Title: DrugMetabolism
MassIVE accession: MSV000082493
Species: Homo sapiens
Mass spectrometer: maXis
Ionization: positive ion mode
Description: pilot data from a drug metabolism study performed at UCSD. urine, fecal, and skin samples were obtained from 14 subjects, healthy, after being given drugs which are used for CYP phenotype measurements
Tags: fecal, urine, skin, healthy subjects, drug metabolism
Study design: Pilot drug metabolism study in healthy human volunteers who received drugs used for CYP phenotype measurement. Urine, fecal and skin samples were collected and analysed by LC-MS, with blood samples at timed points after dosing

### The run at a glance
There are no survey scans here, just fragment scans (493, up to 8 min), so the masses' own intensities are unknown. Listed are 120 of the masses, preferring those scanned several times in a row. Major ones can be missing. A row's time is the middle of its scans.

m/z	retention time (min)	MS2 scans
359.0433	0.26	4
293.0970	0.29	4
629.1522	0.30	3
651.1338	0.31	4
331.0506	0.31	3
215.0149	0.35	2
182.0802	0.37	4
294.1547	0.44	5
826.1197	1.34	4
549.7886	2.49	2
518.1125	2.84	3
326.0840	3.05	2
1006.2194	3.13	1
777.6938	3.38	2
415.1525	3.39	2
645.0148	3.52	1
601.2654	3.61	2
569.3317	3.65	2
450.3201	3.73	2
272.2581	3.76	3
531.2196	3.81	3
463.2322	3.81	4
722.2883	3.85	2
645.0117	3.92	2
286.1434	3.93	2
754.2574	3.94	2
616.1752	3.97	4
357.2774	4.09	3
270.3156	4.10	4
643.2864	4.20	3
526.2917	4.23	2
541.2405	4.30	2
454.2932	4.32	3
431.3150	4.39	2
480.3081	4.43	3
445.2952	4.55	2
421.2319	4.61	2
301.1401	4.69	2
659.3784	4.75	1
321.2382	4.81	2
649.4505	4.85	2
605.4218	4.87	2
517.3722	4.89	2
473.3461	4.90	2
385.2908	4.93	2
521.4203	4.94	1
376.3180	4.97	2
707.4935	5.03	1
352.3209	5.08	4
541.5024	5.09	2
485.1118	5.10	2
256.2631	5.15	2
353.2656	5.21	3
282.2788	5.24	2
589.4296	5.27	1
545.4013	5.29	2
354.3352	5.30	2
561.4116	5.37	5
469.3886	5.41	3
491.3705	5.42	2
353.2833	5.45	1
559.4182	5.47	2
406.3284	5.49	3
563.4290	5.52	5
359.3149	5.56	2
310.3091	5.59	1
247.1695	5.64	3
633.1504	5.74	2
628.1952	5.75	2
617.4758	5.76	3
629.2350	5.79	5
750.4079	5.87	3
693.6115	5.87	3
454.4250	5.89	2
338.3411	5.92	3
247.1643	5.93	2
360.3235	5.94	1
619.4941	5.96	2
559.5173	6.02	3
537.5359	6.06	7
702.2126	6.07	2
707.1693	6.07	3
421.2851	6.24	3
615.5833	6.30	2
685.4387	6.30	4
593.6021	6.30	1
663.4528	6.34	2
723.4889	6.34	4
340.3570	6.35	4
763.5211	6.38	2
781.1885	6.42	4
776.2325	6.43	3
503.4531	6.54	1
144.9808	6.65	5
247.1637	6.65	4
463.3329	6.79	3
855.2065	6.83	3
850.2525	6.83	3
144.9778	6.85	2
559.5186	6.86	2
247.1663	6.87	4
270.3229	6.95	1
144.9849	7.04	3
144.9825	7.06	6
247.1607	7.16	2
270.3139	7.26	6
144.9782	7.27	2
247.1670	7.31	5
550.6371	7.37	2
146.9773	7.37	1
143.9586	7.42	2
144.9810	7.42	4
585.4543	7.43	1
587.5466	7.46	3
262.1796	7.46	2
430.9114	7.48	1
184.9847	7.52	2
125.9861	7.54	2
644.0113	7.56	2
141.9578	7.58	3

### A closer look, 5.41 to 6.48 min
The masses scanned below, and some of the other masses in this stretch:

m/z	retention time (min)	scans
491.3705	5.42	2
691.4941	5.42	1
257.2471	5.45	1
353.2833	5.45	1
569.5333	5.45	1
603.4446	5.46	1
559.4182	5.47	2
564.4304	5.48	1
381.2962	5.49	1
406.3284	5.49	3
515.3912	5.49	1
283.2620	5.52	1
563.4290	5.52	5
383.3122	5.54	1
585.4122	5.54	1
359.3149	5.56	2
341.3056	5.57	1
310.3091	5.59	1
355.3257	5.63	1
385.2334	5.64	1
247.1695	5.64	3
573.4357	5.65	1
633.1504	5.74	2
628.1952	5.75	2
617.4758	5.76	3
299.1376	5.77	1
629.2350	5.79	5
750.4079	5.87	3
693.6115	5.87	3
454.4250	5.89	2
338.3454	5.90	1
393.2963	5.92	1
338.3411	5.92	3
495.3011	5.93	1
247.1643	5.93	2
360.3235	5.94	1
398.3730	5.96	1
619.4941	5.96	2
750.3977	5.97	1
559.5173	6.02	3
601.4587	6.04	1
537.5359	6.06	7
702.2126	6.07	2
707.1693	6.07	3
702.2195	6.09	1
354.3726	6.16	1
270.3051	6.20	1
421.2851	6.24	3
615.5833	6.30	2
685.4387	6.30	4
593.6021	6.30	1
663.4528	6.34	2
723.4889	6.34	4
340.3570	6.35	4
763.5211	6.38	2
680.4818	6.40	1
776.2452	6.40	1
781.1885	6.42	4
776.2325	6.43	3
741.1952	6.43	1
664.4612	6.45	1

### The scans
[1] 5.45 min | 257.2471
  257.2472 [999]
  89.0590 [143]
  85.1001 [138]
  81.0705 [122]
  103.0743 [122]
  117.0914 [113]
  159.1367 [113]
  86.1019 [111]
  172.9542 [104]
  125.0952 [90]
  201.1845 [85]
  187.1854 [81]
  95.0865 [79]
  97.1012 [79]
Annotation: Ion formula C16H33O2+; adduct and structure open.

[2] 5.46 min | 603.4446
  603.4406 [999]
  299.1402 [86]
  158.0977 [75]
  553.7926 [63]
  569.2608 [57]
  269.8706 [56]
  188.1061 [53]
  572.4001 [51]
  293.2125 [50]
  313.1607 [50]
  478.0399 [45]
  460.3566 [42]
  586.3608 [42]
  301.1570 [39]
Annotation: Best ion formula, uncertain: C31H64NaO9+. Another ion of the same compound would help confirm this.

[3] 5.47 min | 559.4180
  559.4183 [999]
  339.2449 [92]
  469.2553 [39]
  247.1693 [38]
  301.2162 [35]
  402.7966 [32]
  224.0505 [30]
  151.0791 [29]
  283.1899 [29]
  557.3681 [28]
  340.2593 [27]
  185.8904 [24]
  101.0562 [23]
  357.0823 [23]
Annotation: Ion formula C29H60NaO8+; adduct and structure open. Another ion of the same compound would help confirm this.

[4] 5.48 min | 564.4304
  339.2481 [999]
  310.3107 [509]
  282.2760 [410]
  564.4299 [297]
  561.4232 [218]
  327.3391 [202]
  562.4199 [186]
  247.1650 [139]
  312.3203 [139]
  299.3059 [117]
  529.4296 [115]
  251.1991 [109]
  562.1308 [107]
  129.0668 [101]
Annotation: Best ion formula, uncertain: C32H60NaO6+. The selected precursor is its M+1 isotope peak.

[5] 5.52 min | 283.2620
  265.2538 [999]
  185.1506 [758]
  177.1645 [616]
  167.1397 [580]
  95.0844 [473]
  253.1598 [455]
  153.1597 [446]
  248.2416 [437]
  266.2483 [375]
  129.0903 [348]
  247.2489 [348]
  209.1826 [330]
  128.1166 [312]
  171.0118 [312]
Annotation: Ion formula C18H35O2+; adduct and structure open. Much of the strong signal is not assigned to this ion.

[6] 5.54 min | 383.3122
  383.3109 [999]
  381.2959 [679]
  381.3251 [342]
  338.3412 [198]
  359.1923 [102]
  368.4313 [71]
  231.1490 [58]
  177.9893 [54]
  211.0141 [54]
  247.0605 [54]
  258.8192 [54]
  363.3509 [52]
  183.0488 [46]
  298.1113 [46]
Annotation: Best ion formula, uncertain: C21H44NaO4+. Another ion of the same compound would help confirm this.

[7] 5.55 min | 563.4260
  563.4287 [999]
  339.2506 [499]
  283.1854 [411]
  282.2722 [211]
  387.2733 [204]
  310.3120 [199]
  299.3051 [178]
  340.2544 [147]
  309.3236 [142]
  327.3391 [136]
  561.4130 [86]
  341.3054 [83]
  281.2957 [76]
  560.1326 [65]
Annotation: Best ion formula, uncertain: C32H60NaO6+. This scan alone may not settle the call.

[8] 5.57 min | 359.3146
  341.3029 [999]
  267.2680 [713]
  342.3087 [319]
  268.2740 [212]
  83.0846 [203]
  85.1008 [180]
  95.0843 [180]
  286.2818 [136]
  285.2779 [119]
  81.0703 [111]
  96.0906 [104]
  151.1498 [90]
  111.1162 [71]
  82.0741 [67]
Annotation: Probably MG 18:0, C21H42O4, as [M+H]+.
Annotated peaks: 81.0703 C6H9+; 83.0846 C6H11+; 85.1008 C6H13+; 95.0843 C7H11+; 111.1162 C8H15+; 267.2680 C18H35O+ (loss of C3H8O3); 285.2779 C18H37O2+ (loss of C3H6O2); 341.3029 C21H41O3+ (loss of H2O)

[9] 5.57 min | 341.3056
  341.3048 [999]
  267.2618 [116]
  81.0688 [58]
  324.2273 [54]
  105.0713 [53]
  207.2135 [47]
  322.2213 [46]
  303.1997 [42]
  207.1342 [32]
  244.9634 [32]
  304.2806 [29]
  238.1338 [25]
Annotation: Best ion formula, uncertain: C21H41O3+. This scan alone may not settle the call.

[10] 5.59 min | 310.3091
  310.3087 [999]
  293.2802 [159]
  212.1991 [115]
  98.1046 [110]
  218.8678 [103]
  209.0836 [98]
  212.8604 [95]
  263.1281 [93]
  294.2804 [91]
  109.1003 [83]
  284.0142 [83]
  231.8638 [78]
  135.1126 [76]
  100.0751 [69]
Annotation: Ion formula C20H40NO+; adduct and structure open. This scan alone may not settle the call.

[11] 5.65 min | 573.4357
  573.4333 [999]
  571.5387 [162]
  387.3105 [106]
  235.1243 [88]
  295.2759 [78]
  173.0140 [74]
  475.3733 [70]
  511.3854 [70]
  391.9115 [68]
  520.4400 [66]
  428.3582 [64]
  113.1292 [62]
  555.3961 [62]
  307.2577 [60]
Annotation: Best ion formula, uncertain: C30H62NaO8+. Another ion of the same compound would help confirm this.

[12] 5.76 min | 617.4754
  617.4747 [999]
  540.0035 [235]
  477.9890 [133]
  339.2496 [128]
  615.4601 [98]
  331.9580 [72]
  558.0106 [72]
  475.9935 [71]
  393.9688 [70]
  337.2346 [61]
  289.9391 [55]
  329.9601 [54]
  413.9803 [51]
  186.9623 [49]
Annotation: Best ion formula, uncertain: C36H66NaO6+. This scan alone may not settle the call.

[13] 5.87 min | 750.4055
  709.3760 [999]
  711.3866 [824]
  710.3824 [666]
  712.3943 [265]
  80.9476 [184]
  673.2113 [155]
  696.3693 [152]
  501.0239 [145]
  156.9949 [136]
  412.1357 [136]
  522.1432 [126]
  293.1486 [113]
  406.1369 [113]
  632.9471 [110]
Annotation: Losses from the precursor: 3 H2O to 696.3693. Formula candidates: C46H60N3O2S2+ 0.11. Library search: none.

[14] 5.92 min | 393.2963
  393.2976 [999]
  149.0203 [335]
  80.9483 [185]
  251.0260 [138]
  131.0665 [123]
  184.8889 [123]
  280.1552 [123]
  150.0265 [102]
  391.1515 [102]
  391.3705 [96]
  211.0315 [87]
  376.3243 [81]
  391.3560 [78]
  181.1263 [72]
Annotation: Best ion formula, uncertain: C22H42NaO4+. This scan alone may not settle the call.

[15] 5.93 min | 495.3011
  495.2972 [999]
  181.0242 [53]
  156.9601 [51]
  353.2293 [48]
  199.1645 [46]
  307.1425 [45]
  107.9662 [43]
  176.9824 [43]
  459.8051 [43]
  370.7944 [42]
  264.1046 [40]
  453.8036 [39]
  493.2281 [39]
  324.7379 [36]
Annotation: Ion formula C29H45NaO3P+; adduct and structure open. Another ion of the same compound would help confirm this.

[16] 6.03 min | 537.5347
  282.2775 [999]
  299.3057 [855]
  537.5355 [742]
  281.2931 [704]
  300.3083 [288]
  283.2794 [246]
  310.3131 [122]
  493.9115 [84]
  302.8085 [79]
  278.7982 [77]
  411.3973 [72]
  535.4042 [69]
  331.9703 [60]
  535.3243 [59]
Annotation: Tentatively N-[2-(hexadecanoylamino)ethyl]hexadecanamide, CCCCCCCCCCCCCCCC(=O)NCCNC(=O)CCCCCCCCCCCCCCC or a related isomer (C34H68N2O2, [M+H]+). Class: Fatty Acyls. This scan alone may not settle the call.
Annotated peaks: 281.2931 C18H37N2+; 282.2775 C18H36NO+; 299.3057 C18H39N2O+; 537.5355 C34H69N2O2+ precursor

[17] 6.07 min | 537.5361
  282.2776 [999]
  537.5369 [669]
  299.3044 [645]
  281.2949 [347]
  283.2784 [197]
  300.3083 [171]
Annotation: Tentatively N-[2-(hexadecanoylamino)ethyl]hexadecanamide, CCCCCCCCCCCCCCCC(=O)NCCNC(=O)CCCCCCCCCCCCCCC or a related isomer (C34H68N2O2, [M+H]+).
Annotated peaks: 281.2949 C18H37N2+; 282.2776 C18H36NO+; 299.3044 C18H39N2O+; 537.5369 C34H69N2O2+ precursor

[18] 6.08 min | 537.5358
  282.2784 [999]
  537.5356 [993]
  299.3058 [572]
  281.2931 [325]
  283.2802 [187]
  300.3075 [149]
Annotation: Tentatively N-[2-(hexadecanoylamino)ethyl]hexadecanamide, CCCCCCCCCCCCCCCC(=O)NCCNC(=O)CCCCCCCCCCCCCCC or a related isomer (C34H68N2O2, [M+H]+).
Annotated peaks: 281.2931 C18H37N2+; 282.2784 C18H36NO+; 299.3058 C18H39N2O+; 537.5356 C34H69N2O2+ precursor

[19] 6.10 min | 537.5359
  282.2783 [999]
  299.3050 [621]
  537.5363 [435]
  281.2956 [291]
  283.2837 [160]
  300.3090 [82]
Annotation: Tentatively N-[2-(hexadecanoylamino)ethyl]hexadecanamide, CCCCCCCCCCCCCCCC(=O)NCCNC(=O)CCCCCCCCCCCCCCC or a related isomer (C34H68N2O2, [M+H]+). Class: Fatty Acyls.
Annotated peaks: 281.2956 C18H37N2+; 282.2783 C18H36NO+; 299.3050 C18H39N2O+; 537.5363 C34H69N2O2+ precursor

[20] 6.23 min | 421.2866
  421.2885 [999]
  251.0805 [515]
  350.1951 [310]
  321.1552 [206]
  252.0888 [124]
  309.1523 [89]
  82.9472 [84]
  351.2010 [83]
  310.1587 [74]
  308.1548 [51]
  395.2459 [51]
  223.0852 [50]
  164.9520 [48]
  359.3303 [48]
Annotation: Formula candidates: C27H37N2O2+ 0.28. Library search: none.

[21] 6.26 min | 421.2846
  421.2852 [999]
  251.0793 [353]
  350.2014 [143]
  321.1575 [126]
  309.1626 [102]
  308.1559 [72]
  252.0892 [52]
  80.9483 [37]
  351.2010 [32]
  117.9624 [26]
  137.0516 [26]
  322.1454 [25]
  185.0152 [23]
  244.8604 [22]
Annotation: Best ion formula, uncertain: C27H37N2O2+. This scan alone may not settle the call.
Structure candidates for C27H36N2O2 [M+H]+, most likely first: CCCCC(CC)CNc1ccc(NCCC(C)C)c2c1C(=O)c1ccccc1C2=O: 0.16; 1-(2-ethylhexylamino)-4-(pentylamino)anthracene-9,10-dione, CCCCCNc1ccc(NCC(CC)CCCC)c2c1C(=O)c1ccccc1C2=O: 0.09; other: 0.75
Annotated peaks: 251.0793 C15H11N2O2+; 321.1575 C20H21N2O2+; 421.2852 C27H37N2O2+ precursor

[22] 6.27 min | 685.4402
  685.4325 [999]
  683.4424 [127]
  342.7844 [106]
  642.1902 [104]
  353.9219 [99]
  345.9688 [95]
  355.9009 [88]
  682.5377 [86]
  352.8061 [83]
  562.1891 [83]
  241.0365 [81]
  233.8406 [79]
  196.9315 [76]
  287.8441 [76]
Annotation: Best ion formula, uncertain: C42H63NaO4P+. Another ion of the same compound would help confirm this.

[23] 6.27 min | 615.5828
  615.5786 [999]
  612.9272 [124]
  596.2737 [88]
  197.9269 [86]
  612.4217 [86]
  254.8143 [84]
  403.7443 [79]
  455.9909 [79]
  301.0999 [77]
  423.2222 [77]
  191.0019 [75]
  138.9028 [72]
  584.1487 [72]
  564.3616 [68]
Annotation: Best ion formula, uncertain: C38H76N2NaO2+. Another ion of the same compound would help confirm this.

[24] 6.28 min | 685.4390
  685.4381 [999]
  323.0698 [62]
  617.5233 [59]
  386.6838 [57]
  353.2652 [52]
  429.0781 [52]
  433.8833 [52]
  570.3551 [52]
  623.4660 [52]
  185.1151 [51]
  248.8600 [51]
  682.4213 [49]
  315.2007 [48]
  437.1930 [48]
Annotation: Best ion formula, uncertain: C42H63NaO4P+. Another ion of the same compound would help confirm this.

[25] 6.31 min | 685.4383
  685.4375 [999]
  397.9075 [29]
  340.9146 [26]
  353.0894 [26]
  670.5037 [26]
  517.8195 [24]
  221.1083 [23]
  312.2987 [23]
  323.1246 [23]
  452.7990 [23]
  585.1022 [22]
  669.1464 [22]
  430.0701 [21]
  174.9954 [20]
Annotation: Ion formula C42H63NaO4P+; adduct and structure open. Another ion of the same compound would help confirm this.

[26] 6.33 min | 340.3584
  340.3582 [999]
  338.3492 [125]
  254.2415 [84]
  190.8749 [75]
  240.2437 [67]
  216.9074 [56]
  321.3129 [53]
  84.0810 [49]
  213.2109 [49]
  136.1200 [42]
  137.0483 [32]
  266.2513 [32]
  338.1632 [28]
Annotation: Best ion formula, uncertain: C22H46NO+. This scan alone may not settle the call.

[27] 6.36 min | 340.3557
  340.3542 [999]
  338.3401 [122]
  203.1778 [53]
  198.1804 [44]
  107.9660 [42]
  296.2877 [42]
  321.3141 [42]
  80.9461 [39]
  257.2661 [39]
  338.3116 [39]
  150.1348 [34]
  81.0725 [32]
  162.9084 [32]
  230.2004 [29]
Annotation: Best ion formula, uncertain: C22H46NO+. This scan alone may not settle the call.

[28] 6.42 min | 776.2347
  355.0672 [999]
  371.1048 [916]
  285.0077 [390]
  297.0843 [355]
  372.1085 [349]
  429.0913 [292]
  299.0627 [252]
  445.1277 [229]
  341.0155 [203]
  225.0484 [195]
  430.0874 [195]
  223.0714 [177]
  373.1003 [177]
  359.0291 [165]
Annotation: Reads as siloxane background ion. This scan alone may not settle the call.

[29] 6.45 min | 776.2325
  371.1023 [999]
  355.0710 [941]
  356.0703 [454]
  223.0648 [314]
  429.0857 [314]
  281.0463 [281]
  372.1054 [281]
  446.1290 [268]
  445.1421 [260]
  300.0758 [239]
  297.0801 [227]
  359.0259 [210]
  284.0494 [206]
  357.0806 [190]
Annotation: Reads as siloxane background ion. This scan alone may not settle the call.

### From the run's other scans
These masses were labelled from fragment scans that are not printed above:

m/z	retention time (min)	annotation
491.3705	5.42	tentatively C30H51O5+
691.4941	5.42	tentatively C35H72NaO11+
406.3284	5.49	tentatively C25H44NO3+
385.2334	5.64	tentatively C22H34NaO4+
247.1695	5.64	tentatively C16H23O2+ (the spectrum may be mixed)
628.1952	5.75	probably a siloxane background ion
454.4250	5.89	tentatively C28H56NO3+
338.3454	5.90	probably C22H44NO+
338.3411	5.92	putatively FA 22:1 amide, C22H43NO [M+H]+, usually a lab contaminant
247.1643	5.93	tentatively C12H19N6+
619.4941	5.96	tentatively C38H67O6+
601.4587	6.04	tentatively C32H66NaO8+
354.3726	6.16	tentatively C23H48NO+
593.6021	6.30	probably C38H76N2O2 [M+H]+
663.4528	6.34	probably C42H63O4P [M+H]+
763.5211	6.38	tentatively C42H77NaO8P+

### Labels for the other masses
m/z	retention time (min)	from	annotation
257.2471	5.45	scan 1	probably C16H33O2+
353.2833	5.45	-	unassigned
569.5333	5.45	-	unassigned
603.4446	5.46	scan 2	tentatively C31H64NaO9+
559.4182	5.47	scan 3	probably C29H60NaO8+
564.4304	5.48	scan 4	perhaps an isotope peak of C32H60NaO6+
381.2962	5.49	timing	probably [M+Na]+ of the molecule that gives 359.3149 (likely MG 18:0)
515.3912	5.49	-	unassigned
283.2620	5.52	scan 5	probably C18H35O2+ (the spectrum may be mixed)
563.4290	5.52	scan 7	tentatively C32H60NaO6+
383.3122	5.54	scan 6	tentatively C21H44NaO4+
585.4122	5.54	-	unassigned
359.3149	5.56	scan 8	likely MG 18:0, C21H42O4 [M+H]+
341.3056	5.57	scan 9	tentatively C21H41O3+
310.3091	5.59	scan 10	probably C20H40NO+
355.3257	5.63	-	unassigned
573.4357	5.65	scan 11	tentatively C30H62NaO8+
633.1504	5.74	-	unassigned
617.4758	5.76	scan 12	tentatively C36H66NaO6+
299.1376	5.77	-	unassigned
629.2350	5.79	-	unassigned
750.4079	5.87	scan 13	unassigned
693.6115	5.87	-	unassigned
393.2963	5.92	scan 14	tentatively C22H42NaO4+
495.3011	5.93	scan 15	probably C29H45NaO3P+
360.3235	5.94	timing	probably [M+Na]+ of the molecule that gives 338.3411 (putatively FA 22:1 amide), usually a lab contaminant
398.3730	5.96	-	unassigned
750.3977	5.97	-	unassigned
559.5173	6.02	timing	probably [M+Na]+ of the molecule that gives 537.5359 (tentatively N-[2-(hexadecanoylamino)ethyl]hexadecanamide or an isomer), usually a lab contaminant
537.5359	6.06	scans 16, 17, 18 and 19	tentatively N-[2-(hexadecanoylamino)ethyl]hexadecanamide or an isomer, C34H68N2O2 [M+H]+, usually a lab contaminant
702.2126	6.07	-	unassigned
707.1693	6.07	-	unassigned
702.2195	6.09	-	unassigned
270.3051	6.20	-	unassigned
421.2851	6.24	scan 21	tentatively C27H37N2O2+
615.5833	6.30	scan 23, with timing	probably [M+Na]+ of the molecule that gives 593.6021 (C38H76N2O2)
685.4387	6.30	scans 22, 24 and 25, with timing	probably [M+Na]+ of the molecule that gives 663.4528 (C42H63O4P)
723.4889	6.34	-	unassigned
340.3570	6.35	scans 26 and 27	tentatively C22H46NO+
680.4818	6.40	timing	probably [M+NH4]+ of the molecule that gives 663.4528 (C42H63O4P)
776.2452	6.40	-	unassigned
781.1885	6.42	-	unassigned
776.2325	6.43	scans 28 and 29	probably a siloxane background ion
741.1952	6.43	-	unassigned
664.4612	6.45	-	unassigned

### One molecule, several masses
- At 5.56 min, 2 masses probably come from one molecule, likely MG 18:0 (C21H42O4): 359.3149 [M+H]+ and 381.2962 [M+Na]+.
- At 5.92 min, 2 masses probably come from one molecule, putatively FA 22:1 amide (C22H43NO), usually a lab contaminant: 338.3411 [M+H]+ and 360.3235 [M+Na]+.
- At 6.06 min, 2 masses probably come from one molecule, tentatively N-[2-(hexadecanoylamino)ethyl]hexadecanamide or an isomer (C34H68N2O2), usually a lab contaminant: 537.5359 [M+H]+ and 559.5173 [M+Na]+.
- At 6.30 min, 2 masses probably come from one molecule, C38H76N2O2: 593.6021 [M+H]+ and 615.5833 [M+Na]+.
- At 6.34 min, 3 masses probably come from one molecule, C42H63O4P: 663.4528 [M+H]+, 685.4387 [M+Na]+ and 680.4818 [M+NH4]+.